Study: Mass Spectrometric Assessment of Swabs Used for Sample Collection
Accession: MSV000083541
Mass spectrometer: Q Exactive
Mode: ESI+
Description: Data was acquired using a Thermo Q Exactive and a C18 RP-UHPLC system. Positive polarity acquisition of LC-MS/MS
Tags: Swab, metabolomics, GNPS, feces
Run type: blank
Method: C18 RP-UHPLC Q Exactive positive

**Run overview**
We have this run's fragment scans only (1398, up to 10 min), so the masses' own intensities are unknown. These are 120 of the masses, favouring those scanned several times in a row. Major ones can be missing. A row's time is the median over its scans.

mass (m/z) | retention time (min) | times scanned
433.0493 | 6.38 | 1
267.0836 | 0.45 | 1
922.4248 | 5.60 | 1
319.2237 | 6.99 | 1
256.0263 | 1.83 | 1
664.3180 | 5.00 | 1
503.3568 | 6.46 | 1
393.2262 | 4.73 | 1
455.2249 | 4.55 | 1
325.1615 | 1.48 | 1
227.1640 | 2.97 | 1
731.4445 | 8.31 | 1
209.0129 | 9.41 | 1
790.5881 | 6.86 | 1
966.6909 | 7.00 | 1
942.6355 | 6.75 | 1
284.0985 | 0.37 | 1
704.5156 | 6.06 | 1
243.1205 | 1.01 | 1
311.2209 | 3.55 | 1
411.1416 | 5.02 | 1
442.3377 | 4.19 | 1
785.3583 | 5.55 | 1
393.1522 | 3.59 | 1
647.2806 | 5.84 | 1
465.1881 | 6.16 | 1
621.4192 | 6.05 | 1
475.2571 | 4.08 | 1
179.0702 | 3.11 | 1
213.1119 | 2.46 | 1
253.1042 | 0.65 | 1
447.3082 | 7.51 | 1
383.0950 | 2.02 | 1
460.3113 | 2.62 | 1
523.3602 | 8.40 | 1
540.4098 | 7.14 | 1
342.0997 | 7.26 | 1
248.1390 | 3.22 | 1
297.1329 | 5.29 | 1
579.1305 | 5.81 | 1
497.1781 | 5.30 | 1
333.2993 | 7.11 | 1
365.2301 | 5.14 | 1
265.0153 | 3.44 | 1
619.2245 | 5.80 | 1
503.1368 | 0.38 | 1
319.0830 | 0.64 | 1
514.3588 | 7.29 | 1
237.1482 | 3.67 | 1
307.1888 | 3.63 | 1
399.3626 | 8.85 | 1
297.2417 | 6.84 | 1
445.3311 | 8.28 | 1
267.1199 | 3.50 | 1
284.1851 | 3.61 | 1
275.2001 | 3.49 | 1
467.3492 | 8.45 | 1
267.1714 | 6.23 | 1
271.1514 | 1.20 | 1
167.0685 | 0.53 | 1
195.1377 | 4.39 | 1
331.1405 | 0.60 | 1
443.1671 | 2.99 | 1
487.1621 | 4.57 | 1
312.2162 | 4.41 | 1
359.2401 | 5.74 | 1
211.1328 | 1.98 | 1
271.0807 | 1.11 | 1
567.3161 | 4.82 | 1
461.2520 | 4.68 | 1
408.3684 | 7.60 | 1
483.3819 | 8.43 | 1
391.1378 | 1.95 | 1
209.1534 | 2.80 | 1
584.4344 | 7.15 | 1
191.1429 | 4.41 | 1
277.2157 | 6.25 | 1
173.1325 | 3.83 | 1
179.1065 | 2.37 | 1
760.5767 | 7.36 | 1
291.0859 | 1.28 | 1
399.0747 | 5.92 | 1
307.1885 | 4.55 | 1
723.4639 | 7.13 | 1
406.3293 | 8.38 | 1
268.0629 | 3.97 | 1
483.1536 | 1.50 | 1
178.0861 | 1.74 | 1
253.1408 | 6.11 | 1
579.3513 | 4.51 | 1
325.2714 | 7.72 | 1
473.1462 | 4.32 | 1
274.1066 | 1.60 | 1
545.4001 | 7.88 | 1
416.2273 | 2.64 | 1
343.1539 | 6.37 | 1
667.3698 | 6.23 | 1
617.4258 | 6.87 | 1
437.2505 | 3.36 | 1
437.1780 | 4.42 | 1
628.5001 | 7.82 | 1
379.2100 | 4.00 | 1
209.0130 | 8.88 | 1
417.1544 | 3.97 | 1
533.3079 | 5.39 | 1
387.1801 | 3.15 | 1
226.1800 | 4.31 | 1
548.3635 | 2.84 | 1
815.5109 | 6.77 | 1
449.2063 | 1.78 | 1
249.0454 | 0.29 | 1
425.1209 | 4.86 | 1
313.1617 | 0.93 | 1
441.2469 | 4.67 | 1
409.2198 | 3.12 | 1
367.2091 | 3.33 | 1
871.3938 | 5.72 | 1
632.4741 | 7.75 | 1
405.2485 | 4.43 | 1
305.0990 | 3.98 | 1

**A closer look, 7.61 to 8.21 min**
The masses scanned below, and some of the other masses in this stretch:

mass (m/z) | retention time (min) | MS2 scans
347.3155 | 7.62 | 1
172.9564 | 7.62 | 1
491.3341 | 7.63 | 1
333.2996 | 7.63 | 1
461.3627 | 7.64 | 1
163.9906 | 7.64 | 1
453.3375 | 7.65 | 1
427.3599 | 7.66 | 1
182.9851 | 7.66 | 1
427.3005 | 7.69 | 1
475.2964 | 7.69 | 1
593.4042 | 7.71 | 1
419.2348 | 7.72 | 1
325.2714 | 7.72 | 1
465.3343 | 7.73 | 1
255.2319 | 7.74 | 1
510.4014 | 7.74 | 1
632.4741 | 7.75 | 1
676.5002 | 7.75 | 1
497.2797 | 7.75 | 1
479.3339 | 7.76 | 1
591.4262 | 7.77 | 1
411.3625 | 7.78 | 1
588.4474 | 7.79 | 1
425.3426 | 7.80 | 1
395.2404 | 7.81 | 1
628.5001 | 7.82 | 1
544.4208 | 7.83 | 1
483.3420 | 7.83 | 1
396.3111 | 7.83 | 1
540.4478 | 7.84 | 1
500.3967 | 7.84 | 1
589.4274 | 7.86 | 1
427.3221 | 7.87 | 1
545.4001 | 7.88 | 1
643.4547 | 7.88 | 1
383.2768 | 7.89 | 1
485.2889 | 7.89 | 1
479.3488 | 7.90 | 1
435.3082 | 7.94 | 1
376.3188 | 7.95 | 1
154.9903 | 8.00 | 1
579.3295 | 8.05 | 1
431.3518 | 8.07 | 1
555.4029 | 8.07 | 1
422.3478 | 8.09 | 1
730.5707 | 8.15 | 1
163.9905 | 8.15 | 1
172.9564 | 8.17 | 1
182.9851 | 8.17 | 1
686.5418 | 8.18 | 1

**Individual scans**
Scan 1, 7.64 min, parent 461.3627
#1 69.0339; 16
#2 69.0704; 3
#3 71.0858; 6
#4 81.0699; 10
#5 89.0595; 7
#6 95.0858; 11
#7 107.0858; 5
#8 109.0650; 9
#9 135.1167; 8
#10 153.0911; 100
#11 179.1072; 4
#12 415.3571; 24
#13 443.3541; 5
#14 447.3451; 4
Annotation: Ion formula C29H49O4+; adduct and structure open. Estimated probability 0.99.
Peak assignments: 443.3541: C29H47O3+ | 415.3571: C28H47O2+ | 153.0911: C9H13O2+ | 135.1167: C10H15+ | 109.0650: C7H9O+ | 107.0858: C8H11+ | 95.0858: C7H11+ | 81.0699: C6H9+ | 71.0858: C5H11+ | 69.0339: C4H5O+

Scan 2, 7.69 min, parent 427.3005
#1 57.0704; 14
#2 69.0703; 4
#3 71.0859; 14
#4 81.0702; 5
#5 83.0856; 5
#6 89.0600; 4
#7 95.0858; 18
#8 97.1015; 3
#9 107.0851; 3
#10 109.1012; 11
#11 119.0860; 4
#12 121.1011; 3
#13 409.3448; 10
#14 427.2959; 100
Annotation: Small ions: 121.1011 C9H13+, 119.0860 C9H11+, 109.1012 C8H13+, 107.0851 C8H11+, 97.1015 C7H13+, 95.0858 C7H11+, 89.0600 C4H9O2+, 83.0856 C6H11+, 81.0702 C6H9+, 71.0859 C5H11+, 69.0703 C5H9+, 57.0704 C4H9+. Ranked ion formulas (unconfirmed): C31H39O+ 0.15. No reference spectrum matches.

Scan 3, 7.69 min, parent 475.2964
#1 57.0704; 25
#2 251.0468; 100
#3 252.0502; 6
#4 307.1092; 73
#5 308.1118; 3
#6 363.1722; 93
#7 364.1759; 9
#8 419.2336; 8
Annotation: Tentatively bis(2,4-ditert-butylphenyl) hydrogen phosphate, CC(C)(C)c1ccc(OP(=O)(O)Oc2ccc(C(C)(C)C)cc2C(C)(C)C)c(C(C)(C)C)c1 (C28H43O4P, [M+H]+). Estimated probability 0.58.
Candidates for C28H43O4P [M+H]+, with the chance of each: 0.58 bis(2,4-ditert-butylphenyl) hydrogen phosphate, CC(C)(C)c1ccc(OP(=O)(O)Oc2ccc(C(C)(C)C)cc2C(C)(C)C)c(C(C)(C)C)c1 | 0.42 not listed
Peak assignments: 419.2336: C24H36O4P+ | 363.1722: C20H28O4P+ | 307.1092: C16H20O4P+ | 251.0468: C12H12O4P+ | 57.0704: C4H9+

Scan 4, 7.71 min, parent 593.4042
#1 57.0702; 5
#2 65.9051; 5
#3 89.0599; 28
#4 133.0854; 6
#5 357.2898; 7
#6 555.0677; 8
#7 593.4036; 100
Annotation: Best ion formula, uncertain: C34H57O8+. Estimated probability 0.52.
Candidates for C34H56O8 [M+H]+, with the chance of each: 0.13 CCC1CCCCC(C)C(=O)C2=CC3C4CC(OC(OC(C)C(C)OC)C(COC)OC)CC4CCC3C2CC(=O)O1 | 0.87 not listed
Peak assignments: 593.4036: C34H57O8+ (precursor) | 57.0702: C4H9+

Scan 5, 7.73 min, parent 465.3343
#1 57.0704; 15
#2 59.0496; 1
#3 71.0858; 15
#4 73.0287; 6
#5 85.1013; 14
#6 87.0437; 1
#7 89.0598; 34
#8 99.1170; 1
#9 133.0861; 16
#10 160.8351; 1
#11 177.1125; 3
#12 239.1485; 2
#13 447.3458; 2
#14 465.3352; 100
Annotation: Best ion formula, uncertain: C29H46NaO3+. A better scan would help confirm this. Estimated probability 0.77.
Candidates for C29H46O3 [M+Na]+, with the chance of each: 0.06 Testosterone decanoate, CCCCCCCCCC(=O)OC1CCC2C3CCC4=CC(=O)CCC4(C)C3CCC12C | 0.03 CC(=O)Oc1cc(C)c2c(c1)C=CC(C)(CCCC(C)CCCC(C)CCCC(C)C)O2 | 0.03 Nandrolone undecanoate, CCCCCCCCCCC(=O)OC1CCC2C3CCC4=CC(=O)CCC4C3CCC12C | 0.88 not listed
Peak assignments: 465.3352: C29H46NaO3+ (precursor) | 99.1170: C7H15+ | 85.1013: C6H13+ | 73.0287: C3H5O2+ | 71.0858: C5H11+ | 57.0704: C4H9+

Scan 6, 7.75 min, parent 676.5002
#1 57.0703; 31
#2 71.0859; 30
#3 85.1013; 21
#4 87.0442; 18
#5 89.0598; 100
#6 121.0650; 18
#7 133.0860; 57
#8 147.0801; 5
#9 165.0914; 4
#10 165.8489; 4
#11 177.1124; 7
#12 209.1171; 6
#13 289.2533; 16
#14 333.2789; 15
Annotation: Tentatively CCCCCCCCCCCCc1ccc(OCCOCCOCCOCCOCCOCCOCCOCCOCCO)cc1 or a related isomer (C36H66O10, [M+NH4]+). Estimated probability 0.52.
Candidates for C36H66O10 [M+NH4]+, with the chance of each: 0.31 CCCCCCCCCCCCc1ccc(OCCOCCOCCOCCOCCOCCOCCOCCOCCO)cc1 | 0.69 not listed
Peak assignments: 333.2789: C22H37O2+ | 289.2533: C20H33O+ | 209.1171: C12H17O3+ | 165.0914: C10H13O2+ | 147.0801: C10H11O+ | 121.0650: C8H9O+ | 87.0442: C4H7O2+ | 85.1013: C6H13+ | 71.0859: C5H11+ | 57.0703: C4H9+

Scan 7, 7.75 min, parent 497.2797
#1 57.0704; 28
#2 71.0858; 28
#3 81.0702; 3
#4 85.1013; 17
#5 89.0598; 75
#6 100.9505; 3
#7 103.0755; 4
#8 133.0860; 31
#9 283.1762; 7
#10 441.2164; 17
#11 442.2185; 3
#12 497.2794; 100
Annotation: Appears at about the same time as scan 3, and together they fit one molecule, C28H43O4P, as [M+H]+ there and [M+Na]+ here. That would make the ion C28H43NaO4P+.

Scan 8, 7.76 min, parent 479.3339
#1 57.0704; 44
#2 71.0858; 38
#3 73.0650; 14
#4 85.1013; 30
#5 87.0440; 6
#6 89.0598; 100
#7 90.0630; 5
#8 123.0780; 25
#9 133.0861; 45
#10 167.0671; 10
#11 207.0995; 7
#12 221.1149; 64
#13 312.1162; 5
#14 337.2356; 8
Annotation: Small ions: 133.0861 C6H13O3+, 89.0598 C4H9O2+, 87.0440 C4H7O2+, 85.1013 C6H13+, 73.0650 C4H9O+, 71.0858 C5H11+, 57.0704 C4H9+. Ranked ion formulas (unconfirmed): C26H48NaO6+ 0.27. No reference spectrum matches.

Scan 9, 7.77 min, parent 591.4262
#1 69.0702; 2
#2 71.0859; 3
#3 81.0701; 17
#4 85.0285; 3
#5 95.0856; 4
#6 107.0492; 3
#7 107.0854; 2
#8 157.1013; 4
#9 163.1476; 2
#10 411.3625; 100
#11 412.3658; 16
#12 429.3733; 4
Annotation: Tentatively CCC(CCC(C)C1CCC2C3C(=O)C=C4CC(OC5OC(CO)C(O)C(O)C5O)CCC4(C)C3CCC12C)C(C)C or a related isomer (C35H58O7, [M+H]+). Estimated probability 0.67. Likely class: Steroids and steroid derivatives.
Peak assignments: 429.3733: C29H49O2+ | 411.3625: C29H47O+ | 81.0701: C6H9+

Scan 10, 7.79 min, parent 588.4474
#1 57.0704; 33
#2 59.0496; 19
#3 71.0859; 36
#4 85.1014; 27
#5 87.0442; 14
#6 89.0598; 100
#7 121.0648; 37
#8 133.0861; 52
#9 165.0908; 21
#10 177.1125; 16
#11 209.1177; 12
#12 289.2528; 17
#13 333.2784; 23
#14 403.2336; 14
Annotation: Tentatively CCCCCCCCCCCCc1ccc(OCCOCCOCCOCCOCCOCCOCCO)cc1 or a related isomer (C32H58O8, [M+NH4]+). Estimated probability 0.52.
Candidates for C32H58O8 [M+NH4]+, with the chance of each: 0.09 CCCCCCCCCCCCc1ccc(OCCOCCOCCOCCOCCOCCOCCO)cc1 | 0.03 CCCCCCCCCCC(C)c1ccc(OCCOCCOCCOCCOCCOCCOCCO)cc1 (in silico) | 0.88 not listed
Peak assignments: 403.2336: C20H35O8+ | 289.2528: C20H33O+ | 209.1177: C12H17O3+ | 165.0908: C10H13O2+ | 121.0648: C8H9O+ | 87.0442: C4H7O2+ | 85.1014: C6H13+ | 71.0859: C5H11+ | 59.0496: C3H7O+ | 57.0704: C4H9+

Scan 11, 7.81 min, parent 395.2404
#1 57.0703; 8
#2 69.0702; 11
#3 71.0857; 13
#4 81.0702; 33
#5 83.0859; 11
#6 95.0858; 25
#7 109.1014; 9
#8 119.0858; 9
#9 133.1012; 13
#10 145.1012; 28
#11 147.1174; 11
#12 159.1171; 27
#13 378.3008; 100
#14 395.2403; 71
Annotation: Small ions: 159.1171 C12H15+, 147.1174 C11H15+, 145.1012 C11H13+, 133.1012 C10H13+, 119.0858 C9H11+, 109.1014 C8H13+, 95.0858 C7H11+, 83.0859 C6H11+, 81.0702 C6H9+, 71.0857 C5H11+, 69.0702 C5H9+, 57.0703 C4H9+. Formula: undetermined. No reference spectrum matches.

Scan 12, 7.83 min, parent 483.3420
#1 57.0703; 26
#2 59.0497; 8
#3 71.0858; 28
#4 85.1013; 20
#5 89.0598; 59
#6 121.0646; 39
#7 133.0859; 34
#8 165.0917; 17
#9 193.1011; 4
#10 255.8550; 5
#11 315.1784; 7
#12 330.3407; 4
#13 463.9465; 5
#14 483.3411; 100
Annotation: Small ions: 165.0917 C10H13O2+, 133.0859 C6H13O3+, 89.0598 C4H9O2+, 85.1013 C6H13+, 71.0858 C5H11+, 59.0497 C3H7O+, 57.0703 C4H9+. Ranked ion formulas (unconfirmed): C24H52O7P+ 0.11. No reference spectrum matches.

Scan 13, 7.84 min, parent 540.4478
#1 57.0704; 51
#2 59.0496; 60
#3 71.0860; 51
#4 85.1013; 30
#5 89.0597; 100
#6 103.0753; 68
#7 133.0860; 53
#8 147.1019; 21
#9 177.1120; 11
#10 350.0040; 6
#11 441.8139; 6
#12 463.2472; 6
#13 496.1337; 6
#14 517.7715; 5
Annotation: Tentatively CCCCCCCCCCCCCCOCCOCCOCCOCCOCCOCCOCCO or a related isomer (C28H58O8, [M+NH4]+). Estimated probability 0.52.
Candidates for C28H58O8 [M+NH4]+, with the chance of each: 0.29 CCCCCCCCCCCCCCOCCOCCOCCOCCOCCOCCOCCO | 0.17 CCCCCCCCCCCCOCC(C)OCC(C)OCCOCCOCCOCCOCCO | 0.10 CCCCCCCCCCCCCOCC(C)OCCOCCOCCOCCOCCOCCO | 0.44 not listed
Peak assignments: 147.1019: C7H15O3+ | 103.0753: C5H11O2+ | 85.1013: C6H13+ | 71.0860: C5H11+ | 59.0496: C3H7O+ | 57.0704: C4H9+

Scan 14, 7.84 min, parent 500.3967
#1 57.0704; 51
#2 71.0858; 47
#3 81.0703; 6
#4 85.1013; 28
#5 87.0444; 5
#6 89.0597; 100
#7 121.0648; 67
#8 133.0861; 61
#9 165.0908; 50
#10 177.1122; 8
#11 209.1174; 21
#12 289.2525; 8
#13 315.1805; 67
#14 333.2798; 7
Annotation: Tentatively CCCCCCCCCCCCc1ccc(OCCOCCOCCOCCOCCO)cc1 or a related isomer (C28H50O6, [M+NH4]+). Estimated probability 0.51.
Candidates for C28H50O6 [M+NH4]+, with the chance of each: 0.17 CCCCCCCCCCCCc1ccc(OCCOCCOCCOCCOCCO)cc1 | 0.05 CCCCCCCCCC(C)(C)c1ccc(OCCOCCOCCOCCOCCO)cc1 (in silico) | 0.78 not listed
Peak assignments: 315.1805: C16H27O6+ | 209.1174: C12H17O3+ | 165.0908: C10H13O2+ | 121.0648: C8H9O+ | 87.0444: C4H7O2+ | 85.1013: C6H13+ | 81.0703: C6H9+ | 71.0858: C5H11+ | 57.0704: C4H9+

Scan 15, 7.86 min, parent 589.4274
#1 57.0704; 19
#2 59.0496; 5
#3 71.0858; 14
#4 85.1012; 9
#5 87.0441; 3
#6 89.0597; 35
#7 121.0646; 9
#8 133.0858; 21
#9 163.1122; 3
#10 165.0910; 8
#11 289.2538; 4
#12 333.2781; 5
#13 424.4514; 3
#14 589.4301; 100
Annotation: Likely formula C30H62O9 ([M+Na]+, ion C30H62NaO9+). This ion alone may not settle the call. Estimated probability 0.85.
Peak assignments: 589.4301: C30H62NaO9+ (precursor) | 289.2538: C20H33O+ | 165.0910: C10H13O2+ | 163.1122: C11H15O+ | 133.0858: C6H13O3+ | 121.0646: C8H9O+ | 89.0597: C4H9O2+ | 87.0441: C4H7O2+ | 85.1012: C6H13+ | 71.0858: C5H11+ | 59.0496: C3H7O+ | 57.0704: C4H9+

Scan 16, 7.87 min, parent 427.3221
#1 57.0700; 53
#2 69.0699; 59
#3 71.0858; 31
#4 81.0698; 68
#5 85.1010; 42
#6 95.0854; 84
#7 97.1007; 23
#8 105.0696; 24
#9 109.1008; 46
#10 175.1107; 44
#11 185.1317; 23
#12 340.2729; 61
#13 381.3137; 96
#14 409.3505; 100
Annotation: Best ion formula, uncertain: C28H43O3+. Estimated probability 0.83.
Peak assignments: 381.3137: C27H41O+ | 185.1317: C14H17+ | 109.1008: C8H13+ | 105.0696: C8H9+ | 97.1007: C7H13+ | 95.0854: C7H11+ | 85.1010: C6H13+ | 81.0698: C6H9+ | 71.0858: C5H11+ | 69.0699: C5H9+ | 57.0700: C4H9+

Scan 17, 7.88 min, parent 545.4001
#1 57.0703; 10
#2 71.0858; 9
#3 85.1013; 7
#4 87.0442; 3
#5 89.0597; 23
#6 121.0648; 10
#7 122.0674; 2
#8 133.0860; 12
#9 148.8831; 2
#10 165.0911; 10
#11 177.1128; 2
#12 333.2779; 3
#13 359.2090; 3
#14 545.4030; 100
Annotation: Likely formula C28H58O8 ([M+Na]+, ion C28H58NaO8+). This ion alone may not settle the call. Estimated probability 0.81.
Peak assignments: 545.4030: C28H58NaO8+ (precursor) | 165.0911: C10H13O2+ | 121.0648: C8H9O+ | 87.0442: C4H7O2+ | 85.1013: C6H13+ | 71.0858: C5H11+ | 57.0703: C4H9+

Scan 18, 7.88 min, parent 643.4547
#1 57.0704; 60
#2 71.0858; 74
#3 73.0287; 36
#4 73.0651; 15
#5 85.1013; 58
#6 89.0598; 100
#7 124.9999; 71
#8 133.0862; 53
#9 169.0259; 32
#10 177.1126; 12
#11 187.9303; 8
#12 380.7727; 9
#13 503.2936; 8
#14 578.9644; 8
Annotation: Best ion formula, uncertain: C32H68O10P+. Estimated probability 0.61.
Candidates for C32H67O10P [M+H]+, with the chance of each: 0.44 bis[2-[2-(2-decoxyethoxy)ethoxy]ethyl] hydrogen phosphate, CCCCCCCCCCOCCOCCOCCOP(=O)(O)OCCOCCOCCOCCCCCCCCCC | 0.56 not listed
Peak assignments: 177.1126: C8H17O4+ | 169.0259: C4H10O5P+ | 133.0862: C6H13O3+ | 124.9999: C2H6O4P+ | 89.0598: C4H9O2+ | 85.1013: C6H13+ | 73.0651: C4H9O+ | 73.0287: C3H5O2+ | 71.0858: C5H11+ | 57.0704: C4H9+

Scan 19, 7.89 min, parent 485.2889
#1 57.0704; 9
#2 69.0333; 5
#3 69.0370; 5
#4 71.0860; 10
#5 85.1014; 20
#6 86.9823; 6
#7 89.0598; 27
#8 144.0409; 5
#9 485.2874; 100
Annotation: Ranked ion formulas (unconfirmed): C29H41O6+ 0.86. If right, neutral C29H40O6, [M+H]+. Assuming C29H41O6+: peaks explained: 85.1014 C6H13+, 71.0860 C5H11+, 69.0333 C4H5O+, 57.0704 C4H9+. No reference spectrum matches.

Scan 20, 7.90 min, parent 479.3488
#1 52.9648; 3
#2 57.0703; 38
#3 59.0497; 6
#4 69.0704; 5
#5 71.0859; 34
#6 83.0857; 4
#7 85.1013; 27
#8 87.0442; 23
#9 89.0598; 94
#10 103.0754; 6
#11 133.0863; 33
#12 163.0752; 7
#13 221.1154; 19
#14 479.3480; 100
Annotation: Tentatively Testosterone undecanoate, CCCCCCCCCCC(=O)OC1CCC2C3CCC4=CC(=O)CCC4(C)C3CCC12C or a related isomer (C30H48O3, [M+Na]+). Estimated probability 0.59.
Peak assignments: 479.3480: C30H48NaO3+ (precursor) | 221.1154: C11H18NaO3+ | 163.0752: C10H11O2+ | 103.0754: C5H11O2+ | 87.0442: C4H7O2+ | 85.1013: C6H13+ | 83.0857: C6H11+ | 71.0859: C5H11+ | 69.0704: C5H9+ | 59.0497: C3H7O+ | 57.0703: C4H9+

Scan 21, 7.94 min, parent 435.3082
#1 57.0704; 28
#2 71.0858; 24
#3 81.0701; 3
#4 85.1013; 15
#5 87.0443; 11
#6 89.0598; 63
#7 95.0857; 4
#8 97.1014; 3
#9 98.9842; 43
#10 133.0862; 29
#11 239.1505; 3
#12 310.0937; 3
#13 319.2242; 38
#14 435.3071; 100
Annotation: Best ion formula, uncertain: C24H44NaO5+. A better scan would help confirm this. Estimated probability 0.75.
Candidates for C24H44O5 [M+Na]+, with the chance of each: 0.16 CCCCCC=CCC=CCCCCCCCC(=O)OCCOCCOCCO | 0.84 not listed
Peak assignments: 435.3071: C24H44NaO5+ (precursor) | 319.2242: C18H32NaO3+ | 97.1014: C7H13+ | 95.0857: C7H11+ | 87.0443: C4H7O2+ | 85.1013: C6H13+ | 81.0701: C6H9+ | 71.0858: C5H11+ | 57.0704: C4H9+

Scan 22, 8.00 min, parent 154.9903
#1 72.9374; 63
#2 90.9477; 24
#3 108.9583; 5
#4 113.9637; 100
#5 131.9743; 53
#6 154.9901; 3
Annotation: Likely inorganic or metal-containing ion. Estimated probability 0.80.

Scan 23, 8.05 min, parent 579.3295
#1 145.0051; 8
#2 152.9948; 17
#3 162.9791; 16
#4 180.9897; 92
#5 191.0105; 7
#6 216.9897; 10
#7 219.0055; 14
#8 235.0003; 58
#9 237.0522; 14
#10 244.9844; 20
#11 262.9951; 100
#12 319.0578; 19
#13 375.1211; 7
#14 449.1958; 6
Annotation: Best ion formula, uncertain: C28H52O10P+. Estimated probability 0.67.
Peak assignments: 449.1958: C20H34O9P+ | 262.9951: C8H8O8P+ | 244.9844: C8H6O7P+ | 237.0522: C8H14O6P+ | 235.0003: C7H8O7P+ | 219.0055: C7H8O6P+ | 216.9897: C7H6O6P+ | 191.0105: C6H8O5P+ | 180.9897: C4H6O6P+ | 162.9791: C4H4O5P+ | 152.9948: C3H6O5P+ | 145.0051: C5H6O3P+

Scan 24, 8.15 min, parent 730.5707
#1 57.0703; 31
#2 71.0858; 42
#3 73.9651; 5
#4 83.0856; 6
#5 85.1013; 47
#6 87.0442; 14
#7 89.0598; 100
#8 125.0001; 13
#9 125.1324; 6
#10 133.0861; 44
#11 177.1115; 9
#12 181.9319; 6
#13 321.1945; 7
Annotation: Best ion formula, uncertain: C37H80NO12+. Estimated probability 0.58.
Candidates for C37H76O12 [M+NH4]+, with the chance of each: 0.50 CCCCCCCCCCCCCCCOCCOCCOCCOCCOCCOCCOCCOCCOCCOCCOCCO | 0.50 not listed
Peak assignments: 177.1115: C8H17O4+ | 133.0861: C6H13O3+ | 125.1324: C9H17+ | 89.0598: C4H9O2+ | 87.0442: C4H7O2+ | 85.1013: C6H13+ | 83.0856: C6H11+ | 71.0858: C5H11+ | 57.0703: C4H9+

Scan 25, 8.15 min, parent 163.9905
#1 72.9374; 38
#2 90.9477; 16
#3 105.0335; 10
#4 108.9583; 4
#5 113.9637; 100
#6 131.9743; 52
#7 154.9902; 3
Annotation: Likely inorganic or metal-containing ion. Estimated probability 0.80.

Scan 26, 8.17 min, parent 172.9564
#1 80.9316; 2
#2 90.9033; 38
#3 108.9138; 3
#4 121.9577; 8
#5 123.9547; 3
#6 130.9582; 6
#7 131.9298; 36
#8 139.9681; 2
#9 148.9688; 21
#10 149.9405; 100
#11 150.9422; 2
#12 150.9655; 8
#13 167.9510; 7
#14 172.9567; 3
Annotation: Likely inorganic or metal-containing ion. Estimated probability 0.80.

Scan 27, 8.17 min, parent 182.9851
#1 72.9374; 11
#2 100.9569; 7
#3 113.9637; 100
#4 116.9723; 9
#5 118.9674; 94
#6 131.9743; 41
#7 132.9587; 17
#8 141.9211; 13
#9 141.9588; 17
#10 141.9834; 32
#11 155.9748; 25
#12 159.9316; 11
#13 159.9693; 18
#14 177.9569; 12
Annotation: Likely inorganic or metal-containing ion. Estimated probability 0.80.

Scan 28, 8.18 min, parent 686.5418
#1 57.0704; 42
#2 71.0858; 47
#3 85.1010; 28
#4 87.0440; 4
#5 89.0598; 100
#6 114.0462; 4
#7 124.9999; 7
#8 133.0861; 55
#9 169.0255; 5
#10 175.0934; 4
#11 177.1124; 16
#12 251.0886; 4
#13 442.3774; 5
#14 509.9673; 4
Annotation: Tentatively CCCCCCCCCCCCCCCOCCOCCOCCOCCOCCOCCOCCOCCOCCOCCO or a related isomer (C35H72O11, [M+NH4]+). Estimated probability 0.52.
Candidates for C35H72O11 [M+NH4]+, with the chance of each: 0.40 CCCCCCCCCCCCCCCOCCOCCOCCOCCOCCOCCOCCOCCOCCOCCO | 0.60 not listed
Peak assignments: 177.1124: C8H17O4+ | 133.0861: C6H13O3+ | 89.0598: C4H9O2+ | 87.0440: C4H7O2+ | 85.1010: C6H13+ | 71.0858: C5H11+ | 57.0704: C4H9+

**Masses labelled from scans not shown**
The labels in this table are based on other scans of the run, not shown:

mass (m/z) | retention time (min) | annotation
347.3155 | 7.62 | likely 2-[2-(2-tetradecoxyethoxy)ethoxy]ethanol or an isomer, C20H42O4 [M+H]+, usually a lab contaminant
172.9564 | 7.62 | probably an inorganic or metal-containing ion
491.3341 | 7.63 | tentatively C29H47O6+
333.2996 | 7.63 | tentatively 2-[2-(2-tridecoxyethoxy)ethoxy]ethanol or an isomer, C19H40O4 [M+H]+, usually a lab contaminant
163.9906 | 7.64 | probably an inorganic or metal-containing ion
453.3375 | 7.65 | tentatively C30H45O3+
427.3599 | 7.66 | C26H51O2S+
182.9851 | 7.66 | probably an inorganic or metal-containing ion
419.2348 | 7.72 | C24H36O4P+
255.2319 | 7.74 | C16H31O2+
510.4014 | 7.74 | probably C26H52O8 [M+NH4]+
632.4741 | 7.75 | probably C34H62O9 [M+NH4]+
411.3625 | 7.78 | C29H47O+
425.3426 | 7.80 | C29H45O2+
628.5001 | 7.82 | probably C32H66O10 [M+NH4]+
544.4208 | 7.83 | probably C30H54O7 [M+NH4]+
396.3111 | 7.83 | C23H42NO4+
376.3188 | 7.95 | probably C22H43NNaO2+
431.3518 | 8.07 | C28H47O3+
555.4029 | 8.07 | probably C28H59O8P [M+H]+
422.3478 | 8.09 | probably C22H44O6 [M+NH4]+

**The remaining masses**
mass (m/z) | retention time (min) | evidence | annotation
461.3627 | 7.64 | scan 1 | C29H49O4+
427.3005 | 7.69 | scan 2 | unlabelled
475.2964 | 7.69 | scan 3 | tentatively bis(2,4-ditert-butylphenyl) hydrogen phosphate, C28H43O4P [M+H]+, usually a lab contaminant
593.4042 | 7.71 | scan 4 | tentatively C34H57O8+
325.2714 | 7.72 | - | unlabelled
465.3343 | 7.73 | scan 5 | tentatively C29H46NaO3+
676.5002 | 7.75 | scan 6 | tentatively CCCCCCCCCCCCc1ccc(OCCOCCOCCOCCOCCOCCOCCOCCOCCO)cc1 or an isomer, C36H66O10 [M+NH4]+, usually a lab contaminant
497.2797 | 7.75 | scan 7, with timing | probably [M+Na]+ of the molecule that gives 475.2964 (C28H43O4P), usually a lab contaminant
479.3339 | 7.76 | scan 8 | unlabelled
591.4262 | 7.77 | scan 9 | tentatively CCC(CCC(C)C1CCC2C3C(=O)C=C4CC(OC5OC(CO)C(O)C(O)C5O)CCC4(C)C3CCC12C)C(C)C or an isomer, C35H58O7 [M+H]+
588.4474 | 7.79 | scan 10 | tentatively CCCCCCCCCCCCc1ccc(OCCOCCOCCOCCOCCOCCOCCO)cc1 or an isomer, C32H58O8 [M+NH4]+, usually a lab contaminant
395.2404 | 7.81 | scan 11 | unlabelled
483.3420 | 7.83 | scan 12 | unlabelled
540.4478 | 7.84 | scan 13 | tentatively CCCCCCCCCCCCCCOCCOCCOCCOCCOCCOCCOCCO or an isomer, C28H58O8 [M+NH4]+, usually a lab contaminant
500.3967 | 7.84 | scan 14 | tentatively CCCCCCCCCCCCc1ccc(OCCOCCOCCOCCOCCO)cc1 or an isomer, C28H50O6 [M+NH4]+, usually a lab contaminant
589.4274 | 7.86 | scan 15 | probably C30H62O9 [M+Na]+
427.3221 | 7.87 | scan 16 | tentatively C28H43O3+
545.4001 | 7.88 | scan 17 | probably C28H58O8 [M+Na]+
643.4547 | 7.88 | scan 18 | tentatively C32H68O10P+
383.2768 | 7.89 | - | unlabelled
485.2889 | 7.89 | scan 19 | unlabelled
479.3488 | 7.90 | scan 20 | tentatively Testosterone undecanoate or an isomer, C30H48O3 [M+Na]+
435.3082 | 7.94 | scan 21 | tentatively C24H44NaO5+
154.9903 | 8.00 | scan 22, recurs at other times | probably an inorganic or metal-containing ion (perhaps background, or a peak's tail)
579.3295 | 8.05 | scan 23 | tentatively C28H52O10P+
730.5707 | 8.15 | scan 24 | tentatively C37H80NO12+
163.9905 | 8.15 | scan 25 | probably an inorganic or metal-containing ion
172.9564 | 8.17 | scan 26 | probably an inorganic or metal-containing ion
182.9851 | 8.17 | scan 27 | probably an inorganic or metal-containing ion
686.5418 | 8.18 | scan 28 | tentatively CCCCCCCCCCCCCCCOCCOCCOCCOCCOCCOCCOCCOCCOCCOCCO or an isomer, C35H72O11 [M+NH4]+, usually a lab contaminant

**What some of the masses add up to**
- At 7.69 min, 2 masses probably come from one molecule, tentatively bis(2,4-ditert-butylphenyl) hydrogen phosphate (C28H43O4P), usually a lab contaminant: 475.2964 [M+H]+ and 497.2797 [M+Na]+.